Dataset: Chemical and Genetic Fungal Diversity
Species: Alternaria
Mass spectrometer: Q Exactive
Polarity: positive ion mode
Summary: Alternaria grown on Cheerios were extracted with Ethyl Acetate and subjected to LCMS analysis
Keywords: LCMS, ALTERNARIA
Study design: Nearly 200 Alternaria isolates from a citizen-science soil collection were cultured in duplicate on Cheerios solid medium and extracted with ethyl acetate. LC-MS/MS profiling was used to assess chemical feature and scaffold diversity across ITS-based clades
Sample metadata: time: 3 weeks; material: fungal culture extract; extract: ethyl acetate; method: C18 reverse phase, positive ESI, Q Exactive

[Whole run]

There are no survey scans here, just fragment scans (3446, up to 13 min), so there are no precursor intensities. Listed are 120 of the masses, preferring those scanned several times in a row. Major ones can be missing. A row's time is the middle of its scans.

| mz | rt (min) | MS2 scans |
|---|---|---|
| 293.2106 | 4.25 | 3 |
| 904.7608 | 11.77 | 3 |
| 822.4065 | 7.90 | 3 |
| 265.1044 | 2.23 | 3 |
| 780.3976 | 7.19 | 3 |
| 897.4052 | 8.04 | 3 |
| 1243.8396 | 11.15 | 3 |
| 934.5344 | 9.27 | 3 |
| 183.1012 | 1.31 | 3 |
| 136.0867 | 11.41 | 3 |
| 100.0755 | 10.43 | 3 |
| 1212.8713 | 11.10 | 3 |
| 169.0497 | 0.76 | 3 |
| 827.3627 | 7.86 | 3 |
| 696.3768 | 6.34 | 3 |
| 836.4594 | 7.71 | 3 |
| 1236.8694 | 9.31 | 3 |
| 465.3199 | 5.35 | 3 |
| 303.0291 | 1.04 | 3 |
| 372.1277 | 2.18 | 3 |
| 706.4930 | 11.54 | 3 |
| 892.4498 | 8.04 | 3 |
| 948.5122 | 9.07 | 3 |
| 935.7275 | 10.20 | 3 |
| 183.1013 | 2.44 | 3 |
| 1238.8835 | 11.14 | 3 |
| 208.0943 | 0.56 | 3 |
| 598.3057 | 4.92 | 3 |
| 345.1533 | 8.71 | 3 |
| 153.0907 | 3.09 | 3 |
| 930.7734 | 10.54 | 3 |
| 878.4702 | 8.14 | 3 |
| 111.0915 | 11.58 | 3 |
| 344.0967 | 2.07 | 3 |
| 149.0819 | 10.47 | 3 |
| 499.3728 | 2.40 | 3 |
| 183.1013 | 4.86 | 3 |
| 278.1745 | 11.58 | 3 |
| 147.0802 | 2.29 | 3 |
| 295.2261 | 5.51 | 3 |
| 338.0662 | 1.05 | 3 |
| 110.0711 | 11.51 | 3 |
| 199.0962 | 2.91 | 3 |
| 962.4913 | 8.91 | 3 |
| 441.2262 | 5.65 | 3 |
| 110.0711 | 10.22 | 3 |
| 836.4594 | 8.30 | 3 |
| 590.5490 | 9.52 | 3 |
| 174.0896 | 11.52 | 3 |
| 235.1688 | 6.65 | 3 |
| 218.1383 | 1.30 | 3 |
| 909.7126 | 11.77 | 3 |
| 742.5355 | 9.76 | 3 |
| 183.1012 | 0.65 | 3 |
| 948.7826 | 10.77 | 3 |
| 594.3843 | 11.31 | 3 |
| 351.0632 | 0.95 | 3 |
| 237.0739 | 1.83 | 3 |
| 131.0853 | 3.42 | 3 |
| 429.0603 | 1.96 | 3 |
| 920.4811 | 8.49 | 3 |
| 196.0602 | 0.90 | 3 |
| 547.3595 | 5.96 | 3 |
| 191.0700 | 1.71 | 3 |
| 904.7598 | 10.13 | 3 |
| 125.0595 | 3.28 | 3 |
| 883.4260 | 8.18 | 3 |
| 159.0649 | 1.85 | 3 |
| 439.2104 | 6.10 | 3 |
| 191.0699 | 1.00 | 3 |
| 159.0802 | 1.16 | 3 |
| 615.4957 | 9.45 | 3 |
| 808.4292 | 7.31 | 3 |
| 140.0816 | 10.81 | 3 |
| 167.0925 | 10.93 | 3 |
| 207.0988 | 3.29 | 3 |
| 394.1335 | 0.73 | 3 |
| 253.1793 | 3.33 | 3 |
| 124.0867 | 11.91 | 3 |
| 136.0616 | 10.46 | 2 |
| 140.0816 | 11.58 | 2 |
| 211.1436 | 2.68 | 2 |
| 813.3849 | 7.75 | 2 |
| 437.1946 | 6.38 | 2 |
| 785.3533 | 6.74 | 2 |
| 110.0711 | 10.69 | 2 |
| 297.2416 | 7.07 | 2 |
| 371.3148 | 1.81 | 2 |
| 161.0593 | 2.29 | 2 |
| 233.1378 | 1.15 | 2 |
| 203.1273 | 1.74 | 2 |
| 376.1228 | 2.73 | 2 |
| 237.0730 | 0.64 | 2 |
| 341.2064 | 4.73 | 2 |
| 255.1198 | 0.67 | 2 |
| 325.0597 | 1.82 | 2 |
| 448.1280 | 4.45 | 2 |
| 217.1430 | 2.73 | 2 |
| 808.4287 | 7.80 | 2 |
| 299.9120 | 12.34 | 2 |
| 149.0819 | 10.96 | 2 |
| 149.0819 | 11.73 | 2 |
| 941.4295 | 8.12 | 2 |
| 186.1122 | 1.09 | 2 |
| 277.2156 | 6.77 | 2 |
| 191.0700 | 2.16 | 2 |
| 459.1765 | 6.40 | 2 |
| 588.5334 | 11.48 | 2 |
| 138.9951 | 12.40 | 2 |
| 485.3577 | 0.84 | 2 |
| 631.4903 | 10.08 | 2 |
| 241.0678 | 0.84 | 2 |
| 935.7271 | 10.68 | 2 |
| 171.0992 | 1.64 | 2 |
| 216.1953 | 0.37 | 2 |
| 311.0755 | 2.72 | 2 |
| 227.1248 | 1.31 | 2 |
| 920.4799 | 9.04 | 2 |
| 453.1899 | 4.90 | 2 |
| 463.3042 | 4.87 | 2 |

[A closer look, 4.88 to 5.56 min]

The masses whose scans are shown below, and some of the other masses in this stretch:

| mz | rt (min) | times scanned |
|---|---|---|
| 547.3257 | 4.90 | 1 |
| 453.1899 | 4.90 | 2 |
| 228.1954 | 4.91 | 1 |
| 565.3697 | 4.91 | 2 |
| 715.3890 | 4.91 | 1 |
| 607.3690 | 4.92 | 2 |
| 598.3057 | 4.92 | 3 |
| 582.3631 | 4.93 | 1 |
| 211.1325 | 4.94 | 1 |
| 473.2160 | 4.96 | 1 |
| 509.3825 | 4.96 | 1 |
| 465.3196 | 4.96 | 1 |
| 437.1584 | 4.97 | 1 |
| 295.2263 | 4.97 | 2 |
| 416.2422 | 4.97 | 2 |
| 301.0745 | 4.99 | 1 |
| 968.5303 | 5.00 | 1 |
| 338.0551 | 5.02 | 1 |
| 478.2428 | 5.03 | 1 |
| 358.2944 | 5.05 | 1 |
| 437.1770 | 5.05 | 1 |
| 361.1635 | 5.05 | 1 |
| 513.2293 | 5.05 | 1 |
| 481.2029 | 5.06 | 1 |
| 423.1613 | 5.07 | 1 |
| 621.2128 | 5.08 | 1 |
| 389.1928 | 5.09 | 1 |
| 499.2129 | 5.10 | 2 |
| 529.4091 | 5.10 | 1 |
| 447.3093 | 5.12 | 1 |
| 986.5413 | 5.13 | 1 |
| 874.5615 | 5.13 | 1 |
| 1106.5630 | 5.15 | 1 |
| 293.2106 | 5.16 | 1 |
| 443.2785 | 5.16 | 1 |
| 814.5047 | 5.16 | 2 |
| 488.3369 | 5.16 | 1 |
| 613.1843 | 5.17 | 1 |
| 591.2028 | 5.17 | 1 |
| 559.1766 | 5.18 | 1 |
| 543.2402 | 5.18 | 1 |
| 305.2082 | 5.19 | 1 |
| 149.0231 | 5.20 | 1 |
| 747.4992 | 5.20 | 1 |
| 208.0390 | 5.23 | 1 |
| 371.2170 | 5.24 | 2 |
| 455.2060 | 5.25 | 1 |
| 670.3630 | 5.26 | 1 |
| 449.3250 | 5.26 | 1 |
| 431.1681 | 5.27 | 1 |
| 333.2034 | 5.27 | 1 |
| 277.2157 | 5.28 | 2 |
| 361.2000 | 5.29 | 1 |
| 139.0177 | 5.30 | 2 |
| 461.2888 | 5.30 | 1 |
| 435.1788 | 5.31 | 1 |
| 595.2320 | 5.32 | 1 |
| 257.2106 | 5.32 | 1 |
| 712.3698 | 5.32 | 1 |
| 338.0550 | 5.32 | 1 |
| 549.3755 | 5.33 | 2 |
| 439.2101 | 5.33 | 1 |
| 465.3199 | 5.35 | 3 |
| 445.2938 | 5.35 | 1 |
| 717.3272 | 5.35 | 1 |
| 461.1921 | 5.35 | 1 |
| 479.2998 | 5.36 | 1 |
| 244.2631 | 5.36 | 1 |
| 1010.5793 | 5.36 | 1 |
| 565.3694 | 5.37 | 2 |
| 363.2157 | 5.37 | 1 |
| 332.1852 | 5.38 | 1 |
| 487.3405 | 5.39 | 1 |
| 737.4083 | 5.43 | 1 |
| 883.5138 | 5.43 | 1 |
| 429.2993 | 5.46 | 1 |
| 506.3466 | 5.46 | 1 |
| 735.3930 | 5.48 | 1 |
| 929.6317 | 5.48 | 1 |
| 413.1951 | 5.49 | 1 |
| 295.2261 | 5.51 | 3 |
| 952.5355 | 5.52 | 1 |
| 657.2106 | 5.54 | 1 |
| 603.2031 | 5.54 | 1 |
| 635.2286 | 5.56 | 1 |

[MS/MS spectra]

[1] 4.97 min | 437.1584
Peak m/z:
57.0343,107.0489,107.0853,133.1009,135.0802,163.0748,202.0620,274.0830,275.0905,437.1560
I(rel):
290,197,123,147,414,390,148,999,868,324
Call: Best ion formula, uncertain: C25H25O7+.
Peak assignments:
- 57.0343 = C3H5O+
- 107.0489 = C7H7O+
- 107.0853 = C8H11+
- 133.1009 = C10H13+
- 135.0802 = C9H11O+
- 163.0748 = C10H11O2+
- 202.0620 = C12H10O3+•
- 274.0830 = C15H14O5+•
- 275.0905 = C15H15O5+
- 437.1560 = C25H25O7+ (precursor)

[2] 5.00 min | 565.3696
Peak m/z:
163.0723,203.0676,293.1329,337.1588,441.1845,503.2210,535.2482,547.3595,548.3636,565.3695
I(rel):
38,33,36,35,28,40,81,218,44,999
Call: C30H54NaO8+; most likely C30H54O8 as [M+Na]+. No structure assigned.
Peak assignments:
- 163.0723 = C8H12NaO2+
- 203.0676 = C10H12NaO3+
- 547.3595 = C30H52NaO7+ loss of H2O
- 565.3695 = C30H54NaO8+ (precursor)

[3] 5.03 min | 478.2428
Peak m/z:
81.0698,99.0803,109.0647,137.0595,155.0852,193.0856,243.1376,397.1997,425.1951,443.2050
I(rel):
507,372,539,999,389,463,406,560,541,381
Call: C25H36NO8+; most likely C25H32O8 as [M+NH4]+. No structure assigned.
Peak assignments:
- 81.0698 = C6H9+
- 99.0803 = C6H11O+
- 109.0647 = C7H9O+
- 137.0595 = C8H9O2+
- 155.0852 = C12H11+
- 193.0856 = C11H13O3+
- 243.1376 = C16H19O2+
- 397.1997 = C24H29O5+
- 425.1951 = C25H29O6+ loss of 2 H2O + NH3
- 443.2050 = C25H31O7+ loss of H2O + NH3

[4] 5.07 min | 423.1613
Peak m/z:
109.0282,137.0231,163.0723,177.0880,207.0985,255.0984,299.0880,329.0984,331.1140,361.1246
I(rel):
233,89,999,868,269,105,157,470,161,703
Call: Ranked ion formulas (unconfirmed): C19H28NaO9+, score 0.49. Low-mass fragments fit 109.0282 C6H5O2+.

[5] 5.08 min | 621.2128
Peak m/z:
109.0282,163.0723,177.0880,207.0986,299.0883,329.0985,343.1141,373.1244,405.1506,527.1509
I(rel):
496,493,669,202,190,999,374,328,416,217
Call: Ranked ion formulas (unconfirmed): C28H38NaO14+, score 0.09. Low-mass fragments fit 109.0282 C6H5O2+.

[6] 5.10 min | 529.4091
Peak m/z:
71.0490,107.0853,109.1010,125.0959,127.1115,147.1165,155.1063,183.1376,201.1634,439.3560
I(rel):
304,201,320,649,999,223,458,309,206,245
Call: C30H57O7+; most likely C30H56O7 as [M+H]+. No structure assigned. Likely class: Prenol lipids.
Peak assignments:
- 71.0490 = C4H7O+
- 107.0853 = C8H11+
- 109.1010 = C8H13+
- 125.0959 = C8H13O+
- 127.1115 = C8H15O+
- 147.1165 = C11H15+
- 155.1063 = C9H15O2+
- 183.1376 = C11H19O2+
- 201.1634 = C15H21+
- 439.3560 = C30H47O2+

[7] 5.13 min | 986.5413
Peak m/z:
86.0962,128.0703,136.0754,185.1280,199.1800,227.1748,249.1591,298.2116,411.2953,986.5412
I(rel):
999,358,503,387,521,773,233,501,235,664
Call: Low-mass fragments fit 136.0754 C8H10NO+, 128.0703 C6H10NO2+, 86.0962 C5H12N+. Possible markers: 136.0754 (tyrosine immonium), 86.0962 (leucine or isoleucine immonium).

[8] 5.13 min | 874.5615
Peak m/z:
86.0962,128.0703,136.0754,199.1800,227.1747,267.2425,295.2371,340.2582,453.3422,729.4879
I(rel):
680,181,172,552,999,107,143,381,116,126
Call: Best ion formula, uncertain: C45H76N7O10+.
Peak assignments:
- 86.0962 = C5H12N+
- 128.0703 = C6H10NO2+
- 136.0754 = C8H10NO+
- 199.1800 = C11H23N2O+
- 227.1747 = C12H23N2O2+
- 267.2425 = C16H31N2O+
- 295.2371 = C17H31N2O2+
- 340.2582 = C18H34N3O3+
- 729.4879 = C39H65N6O7+

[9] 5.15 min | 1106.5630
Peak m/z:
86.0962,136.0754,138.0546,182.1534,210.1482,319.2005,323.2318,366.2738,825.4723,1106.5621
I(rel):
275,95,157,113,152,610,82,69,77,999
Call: Best ion formula, uncertain: C56H80N7O16+.
Peak assignments:
- 86.0962 = C5H12N+
- 136.0754 = C8H10NO+
- 138.0546 = C7H8NO2+
- 182.1534 = C11H20NO+
- 210.1482 = C12H20NO2+
- 319.2005 = C18H27N2O3+
- 323.2318 = C18H31N2O3+
- 366.2738 = C20H36N3O3+
- 1106.5621 = C56H80N7O16+ (precursor)

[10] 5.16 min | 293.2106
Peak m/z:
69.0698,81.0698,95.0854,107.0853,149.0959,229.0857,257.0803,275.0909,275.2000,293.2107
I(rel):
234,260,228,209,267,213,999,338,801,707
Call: Composition C18H29O3+; not identified further.
Peak assignments:
- 69.0698 = C5H9+
- 81.0698 = C6H9+
- 95.0854 = C7H11+
- 107.0853 = C8H11+
- 149.0959 = C10H13O+
- 275.2000 = C18H27O2+ loss of H2O
- 293.2107 = C18H29O3+ (precursor)

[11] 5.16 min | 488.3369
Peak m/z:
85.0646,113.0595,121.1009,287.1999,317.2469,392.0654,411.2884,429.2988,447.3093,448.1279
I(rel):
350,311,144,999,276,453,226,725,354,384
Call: Best ion formula, uncertain: C29H46NO5+. This ion alone may not settle the call.
Peak assignments:
- 85.0646 = C5H9O+
- 113.0595 = C6H9O2+
- 121.1009 = C9H13+
- 287.1999 = C19H27O2+
- 317.2469 = C21H33O2+
- 411.2884 = C27H39O3+ loss of C2H7NO2
- 429.2988 = C27H41O4+ loss of C2H5NO
- 447.3093 = C27H43O5+ loss of C2H3N

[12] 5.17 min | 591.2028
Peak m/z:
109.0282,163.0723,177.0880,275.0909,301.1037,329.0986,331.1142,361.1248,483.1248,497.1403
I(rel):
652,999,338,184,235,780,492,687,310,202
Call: Ranked ion formulas (unconfirmed): C27H36NaO13+, score 0.33. Low-mass fragments fit 109.0282 C6H5O2+.

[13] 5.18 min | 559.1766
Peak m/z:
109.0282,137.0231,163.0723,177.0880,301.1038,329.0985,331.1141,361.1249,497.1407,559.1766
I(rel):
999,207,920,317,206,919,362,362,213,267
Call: Ranked ion formulas (unconfirmed): C26H32NaO12+, score 0.21. Low-mass fragments fit 109.0282 C6H5O2+.

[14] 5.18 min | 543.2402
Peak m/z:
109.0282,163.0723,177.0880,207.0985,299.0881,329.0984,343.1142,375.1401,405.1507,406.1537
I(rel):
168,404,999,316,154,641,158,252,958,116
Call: Low-mass fragments fit 109.0282 C6H5O2+.

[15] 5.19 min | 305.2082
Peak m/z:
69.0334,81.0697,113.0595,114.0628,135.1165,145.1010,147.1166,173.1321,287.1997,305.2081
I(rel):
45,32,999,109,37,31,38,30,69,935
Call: Ranked ion formulas (unconfirmed): C17H30NaO3+, score 0.11. Low-mass fragments fit 113.0595 C6H9O2+.

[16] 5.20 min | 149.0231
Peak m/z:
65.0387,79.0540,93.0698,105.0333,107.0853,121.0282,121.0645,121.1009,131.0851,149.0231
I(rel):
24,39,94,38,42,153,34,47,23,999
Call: Composition C8H5O3+; not identified further.

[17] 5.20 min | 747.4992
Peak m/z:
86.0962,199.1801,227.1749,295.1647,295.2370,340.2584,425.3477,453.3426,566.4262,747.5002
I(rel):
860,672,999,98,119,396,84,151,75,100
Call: C39H67N6O8+; most likely C39H66N6O8 as [M+H]+. No structure assigned. Likely class: Polypeptides.
Peak assignments:
- 86.0962 = C5H12N+
- 199.1801 = C11H23N2O+
- 227.1749 = C12H23N2O2+
- 295.1647 = C15H23N2O4+
- 295.2370 = C17H31N2O2+
- 340.2584 = C18H34N3O3+
- 425.3477 = C23H45N4O3+
- 566.4262 = C30H56N5O5+
- 747.5002 = C39H67N6O8+ (precursor)

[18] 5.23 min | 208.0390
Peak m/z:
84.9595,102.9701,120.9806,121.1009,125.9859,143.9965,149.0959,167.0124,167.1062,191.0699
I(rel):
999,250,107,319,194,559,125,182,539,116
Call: Likely calcium adduct ion: CaC7H10N3O2+. This scan alone may not settle the call.

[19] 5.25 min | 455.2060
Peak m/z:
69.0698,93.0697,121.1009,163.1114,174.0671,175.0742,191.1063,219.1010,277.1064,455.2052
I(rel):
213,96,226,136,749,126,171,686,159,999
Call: C26H31O7+; most likely C26H30O7 as [M+H]+. No structure assigned.
Peak assignments:
- 69.0698 = C5H9+
- 93.0697 = C7H9+
- 121.1009 = C9H13+
- 163.1114 = C11H15O+
- 174.0671 = C11H10O2+•
- 175.0742 = C11H11O2+
- 191.1063 = C12H15O2+
- 219.1010 = C13H15O3+
- 277.1064 = C15H17O5+
- 455.2052 = C26H31O7+ (precursor)

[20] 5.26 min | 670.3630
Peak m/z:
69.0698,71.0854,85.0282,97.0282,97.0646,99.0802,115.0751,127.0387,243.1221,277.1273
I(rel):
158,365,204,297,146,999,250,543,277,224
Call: Low-mass fragments fit 127.0387 C6H7O3+, 115.0751 C6H11O2+, 99.0802 C6H11O+, 97.0646 C6H9O+, 97.0282 C5H5O2+, 85.0282 C4H5O2+, 71.0854 C5H11+, 69.0698 C5H9+.

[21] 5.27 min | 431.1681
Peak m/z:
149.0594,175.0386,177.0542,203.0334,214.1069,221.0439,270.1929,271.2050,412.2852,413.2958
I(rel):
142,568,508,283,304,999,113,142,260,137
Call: C23H27O8+; most likely C23H26O8 as [M+H]+. No structure assigned.
Peak assignments:
- 149.0594 = C9H9O2+
- 175.0386 = C10H7O3+
- 177.0542 = C10H9O3+
- 203.0334 = C11H7O4+
- 221.0439 = C11H9O5+

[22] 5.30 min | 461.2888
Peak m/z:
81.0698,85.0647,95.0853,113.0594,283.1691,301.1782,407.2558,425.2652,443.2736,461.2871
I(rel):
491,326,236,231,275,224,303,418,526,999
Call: Composition C27H41O6+; not identified further.
Peak assignments:
- 81.0698 = C6H9+
- 85.0647 = C5H9O+
- 95.0853 = C7H11+
- 113.0594 = C6H9O2+
- 283.1691 = C19H23O2+
- 301.1782 = C19H25O3+
- 407.2558 = C27H35O3+ loss of 3 H2O
- 461.2871 = C27H41O6+ (precursor)

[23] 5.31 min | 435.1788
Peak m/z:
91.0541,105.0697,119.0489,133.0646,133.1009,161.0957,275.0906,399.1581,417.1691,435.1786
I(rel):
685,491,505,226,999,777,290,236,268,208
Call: Best ion formula, uncertain: C26H27O6+.
Peak assignments:
- 91.0541 = C7H7+
- 105.0697 = C8H9+
- 119.0489 = C8H7O+
- 133.0646 = C9H9O+
- 133.1009 = C10H13+
- 161.0957 = C11H13O+
- 275.0906 = C15H15O5+
- 399.1581 = C26H23O4+ loss of 2 H2O
- 417.1691 = C26H25O5+ loss of H2O
- 435.1786 = C26H27O6+ (precursor)

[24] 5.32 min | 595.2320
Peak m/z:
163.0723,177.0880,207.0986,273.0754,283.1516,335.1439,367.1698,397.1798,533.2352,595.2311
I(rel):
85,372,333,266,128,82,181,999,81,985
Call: Unassigned.

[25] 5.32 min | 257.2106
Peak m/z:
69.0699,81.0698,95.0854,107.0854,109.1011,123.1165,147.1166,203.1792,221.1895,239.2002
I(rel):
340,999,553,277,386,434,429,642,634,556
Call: C15H29O3+; most likely C15H28O3 as [M+H]+. No structure assigned.
Peak assignments:
- 69.0699 = C5H9+
- 81.0698 = C6H9+
- 95.0854 = C7H11+
- 107.0854 = C8H11+
- 109.1011 = C8H13+
- 123.1165 = C9H15+
- 203.1792 = C15H23+ loss of 3 H2O
- 221.1895 = C15H25O+ loss of 2 H2O
- 239.2002 = C15H27O2+ loss of H2O

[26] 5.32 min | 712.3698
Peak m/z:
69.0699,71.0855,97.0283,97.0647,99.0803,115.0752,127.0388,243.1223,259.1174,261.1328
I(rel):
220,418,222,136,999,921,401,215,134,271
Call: Best ion formula, uncertain: C32H58NO16+.
Peak assignments:
- 69.0699 = C5H9+
- 71.0855 = C5H11+
- 97.0283 = C5H5O2+
- 97.0647 = C6H9O+
- 99.0803 = C6H11O+
- 115.0752 = C6H11O2+
- 127.0388 = C6H7O3+
- 243.1223 = C12H19O5+
- 259.1174 = C12H19O6+
- 261.1328 = C12H21O6+

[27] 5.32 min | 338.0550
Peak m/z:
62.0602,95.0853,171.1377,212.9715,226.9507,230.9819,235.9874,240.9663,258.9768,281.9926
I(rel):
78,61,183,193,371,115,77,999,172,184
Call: Reads as inorganic or metal-containing ion.

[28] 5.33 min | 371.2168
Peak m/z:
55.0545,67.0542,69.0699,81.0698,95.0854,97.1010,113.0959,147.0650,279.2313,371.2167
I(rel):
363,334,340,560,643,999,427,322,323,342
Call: Ranked ion formulas (unconfirmed): C18H31N2O6+, score 0.74. The first would be C18H30N2O6 as [M+H]+. Assuming C18H31N2O6+: fragments: 147.0650 C6H11O4+, 113.0959 C7H13O+, 97.1010 C7H13+, 95.0854 C7H11+, 81.0698 C6H9+, 69.0699 C5H9+, 67.0542 C5H7+, 55.0545 C4H7+.

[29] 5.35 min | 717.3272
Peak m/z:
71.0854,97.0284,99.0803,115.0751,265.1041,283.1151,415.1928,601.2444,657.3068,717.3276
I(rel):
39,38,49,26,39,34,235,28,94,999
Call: Precursor loses C2H4O2 to 657.3068. Low-mass fragments fit 115.0751 C6H11O2+, 99.0803 C6H11O+, 97.0284 C5H5O2+, 71.0854 C5H11+.

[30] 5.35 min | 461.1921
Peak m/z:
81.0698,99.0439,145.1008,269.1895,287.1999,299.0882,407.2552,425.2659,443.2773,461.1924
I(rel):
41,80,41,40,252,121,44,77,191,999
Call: C26H30NaO6+; most likely C26H30O6 as [M+Na]+. No structure assigned. This ion alone may not settle the call.
Peak assignments:
- 81.0698 = C6H9+
- 99.0439 = C5H7O2+
- 145.1008 = C11H13+
- 269.1895 = C19H25O+
- 287.1999 = C19H27O2+
- 299.0882 = C15H16NaO5+
- 461.1924 = C26H30NaO6+ (precursor)

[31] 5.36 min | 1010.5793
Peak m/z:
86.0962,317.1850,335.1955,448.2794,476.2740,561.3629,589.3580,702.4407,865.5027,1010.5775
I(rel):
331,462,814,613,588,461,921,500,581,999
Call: Low-mass fragments fit 86.0962 C5H12N+. Possible markers: 86.0962 (leucine or isoleucine immonium).

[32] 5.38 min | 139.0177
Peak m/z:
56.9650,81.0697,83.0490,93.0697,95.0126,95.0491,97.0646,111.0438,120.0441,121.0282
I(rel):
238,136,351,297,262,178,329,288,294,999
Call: Likely calcium adduct ion: CaC4H7N2O+. This scan alone may not settle the call.

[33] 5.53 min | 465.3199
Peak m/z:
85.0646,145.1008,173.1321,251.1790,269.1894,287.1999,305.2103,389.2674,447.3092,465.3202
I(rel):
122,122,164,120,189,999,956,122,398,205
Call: Composition C27H45O6+; not identified further. Likely class: Steroids and steroid derivatives.
Peak assignments:
- 85.0646 = C5H9O+
- 145.1008 = C11H13+
- 173.1321 = C13H17+
- 251.1790 = C19H23+
- 287.1999 = C19H27O2+
- 305.2103 = C19H29O3+
- 389.2674 = C24H37O4+ loss of C3H8O2
- 447.3092 = C27H43O5+ loss of H2O
- 465.3202 = C27H45O6+ (precursor)

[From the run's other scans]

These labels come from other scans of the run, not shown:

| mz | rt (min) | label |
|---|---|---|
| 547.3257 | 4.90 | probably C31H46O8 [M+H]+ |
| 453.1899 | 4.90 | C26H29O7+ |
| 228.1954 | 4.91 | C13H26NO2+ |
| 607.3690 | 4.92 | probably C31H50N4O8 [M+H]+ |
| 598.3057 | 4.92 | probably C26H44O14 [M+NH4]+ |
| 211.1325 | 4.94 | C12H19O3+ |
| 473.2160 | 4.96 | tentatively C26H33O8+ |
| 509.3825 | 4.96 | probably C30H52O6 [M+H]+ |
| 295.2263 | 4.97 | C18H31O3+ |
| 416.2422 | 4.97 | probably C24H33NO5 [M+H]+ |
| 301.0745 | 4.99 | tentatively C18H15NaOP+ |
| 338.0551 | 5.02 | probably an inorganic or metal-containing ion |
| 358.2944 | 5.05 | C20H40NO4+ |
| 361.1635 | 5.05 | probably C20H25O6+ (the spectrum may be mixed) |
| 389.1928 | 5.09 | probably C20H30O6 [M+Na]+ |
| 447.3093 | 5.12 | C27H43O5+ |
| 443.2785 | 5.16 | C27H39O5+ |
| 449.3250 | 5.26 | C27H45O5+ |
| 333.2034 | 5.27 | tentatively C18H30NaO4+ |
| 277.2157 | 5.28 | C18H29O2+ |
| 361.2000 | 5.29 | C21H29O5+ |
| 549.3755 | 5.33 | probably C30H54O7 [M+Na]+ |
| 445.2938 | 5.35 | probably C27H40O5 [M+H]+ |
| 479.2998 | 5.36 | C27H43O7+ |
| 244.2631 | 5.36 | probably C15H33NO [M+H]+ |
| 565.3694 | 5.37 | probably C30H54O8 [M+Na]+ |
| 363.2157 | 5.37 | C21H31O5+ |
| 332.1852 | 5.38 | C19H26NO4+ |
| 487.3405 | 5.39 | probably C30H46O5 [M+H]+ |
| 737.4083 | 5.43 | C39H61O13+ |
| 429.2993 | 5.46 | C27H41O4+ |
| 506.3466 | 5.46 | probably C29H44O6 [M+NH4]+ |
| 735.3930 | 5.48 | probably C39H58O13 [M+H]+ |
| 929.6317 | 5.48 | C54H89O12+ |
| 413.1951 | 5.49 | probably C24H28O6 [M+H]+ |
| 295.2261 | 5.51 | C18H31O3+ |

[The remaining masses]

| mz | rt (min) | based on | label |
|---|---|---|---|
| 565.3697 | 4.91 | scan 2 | probably C30H54O8 [M+Na]+ |
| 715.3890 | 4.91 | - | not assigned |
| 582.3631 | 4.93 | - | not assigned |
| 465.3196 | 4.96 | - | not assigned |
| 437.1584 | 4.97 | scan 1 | tentatively C25H25O7+ |
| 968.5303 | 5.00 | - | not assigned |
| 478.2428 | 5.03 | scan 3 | probably C25H32O8 [M+NH4]+ |
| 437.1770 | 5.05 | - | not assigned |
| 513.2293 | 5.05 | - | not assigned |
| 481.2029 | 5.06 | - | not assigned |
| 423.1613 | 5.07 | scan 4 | not assigned |
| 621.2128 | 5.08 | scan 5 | not assigned |
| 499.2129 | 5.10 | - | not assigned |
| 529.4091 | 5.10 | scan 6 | probably C30H56O7 [M+H]+ |
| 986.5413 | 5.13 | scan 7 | not assigned |
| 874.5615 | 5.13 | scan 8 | tentatively C45H76N7O10+ |
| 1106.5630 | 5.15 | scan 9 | tentatively C56H80N7O16+ |
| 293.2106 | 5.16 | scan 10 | C18H29O3+ |
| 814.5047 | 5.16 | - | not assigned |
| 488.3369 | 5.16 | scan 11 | tentatively C29H46NO5+ |
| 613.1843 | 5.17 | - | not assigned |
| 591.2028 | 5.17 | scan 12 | not assigned |
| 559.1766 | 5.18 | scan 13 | not assigned |
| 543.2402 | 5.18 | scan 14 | not assigned |
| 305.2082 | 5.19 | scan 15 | not assigned |
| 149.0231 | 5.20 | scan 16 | probably C8H5O3+ |
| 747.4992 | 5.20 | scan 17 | probably C39H66N6O8 [M+H]+ |
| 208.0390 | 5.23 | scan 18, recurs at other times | probably a calcium adduct ion (perhaps background, or a peak's tail) |
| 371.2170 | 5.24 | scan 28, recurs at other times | not assigned (perhaps background, or a peak's tail) |
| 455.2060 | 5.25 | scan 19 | probably C26H30O7 [M+H]+ |
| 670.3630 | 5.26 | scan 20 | not assigned |
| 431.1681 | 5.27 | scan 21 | probably C23H26O8 [M+H]+ |
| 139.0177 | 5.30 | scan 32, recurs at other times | probably a calcium adduct ion (perhaps background, or a peak's tail) |
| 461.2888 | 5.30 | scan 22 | C27H41O6+ |
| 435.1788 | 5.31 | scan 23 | tentatively C26H27O6+ |
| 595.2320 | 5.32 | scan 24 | not assigned |
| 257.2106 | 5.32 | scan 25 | probably C15H28O3 [M+H]+ |
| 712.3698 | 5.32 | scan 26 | tentatively C32H58NO16+ |
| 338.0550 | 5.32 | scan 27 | probably an inorganic or metal-containing ion |
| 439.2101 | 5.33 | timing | probably [M+H]+ of the molecule that gives 461.1921 (C26H30O6) |
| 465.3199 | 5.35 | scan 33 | C27H45O6+ |
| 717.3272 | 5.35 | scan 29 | not assigned |
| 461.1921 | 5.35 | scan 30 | probably C26H30O6 [M+Na]+ |
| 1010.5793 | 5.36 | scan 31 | not assigned |
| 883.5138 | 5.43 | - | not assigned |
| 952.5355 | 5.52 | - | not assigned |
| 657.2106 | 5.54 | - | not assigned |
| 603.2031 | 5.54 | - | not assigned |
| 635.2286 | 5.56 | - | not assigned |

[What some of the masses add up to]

- At 5.35 min, 2 masses probably come from one molecule, C26H30O6: 461.1921 [M+Na]+ and 439.2101 [M+H]+.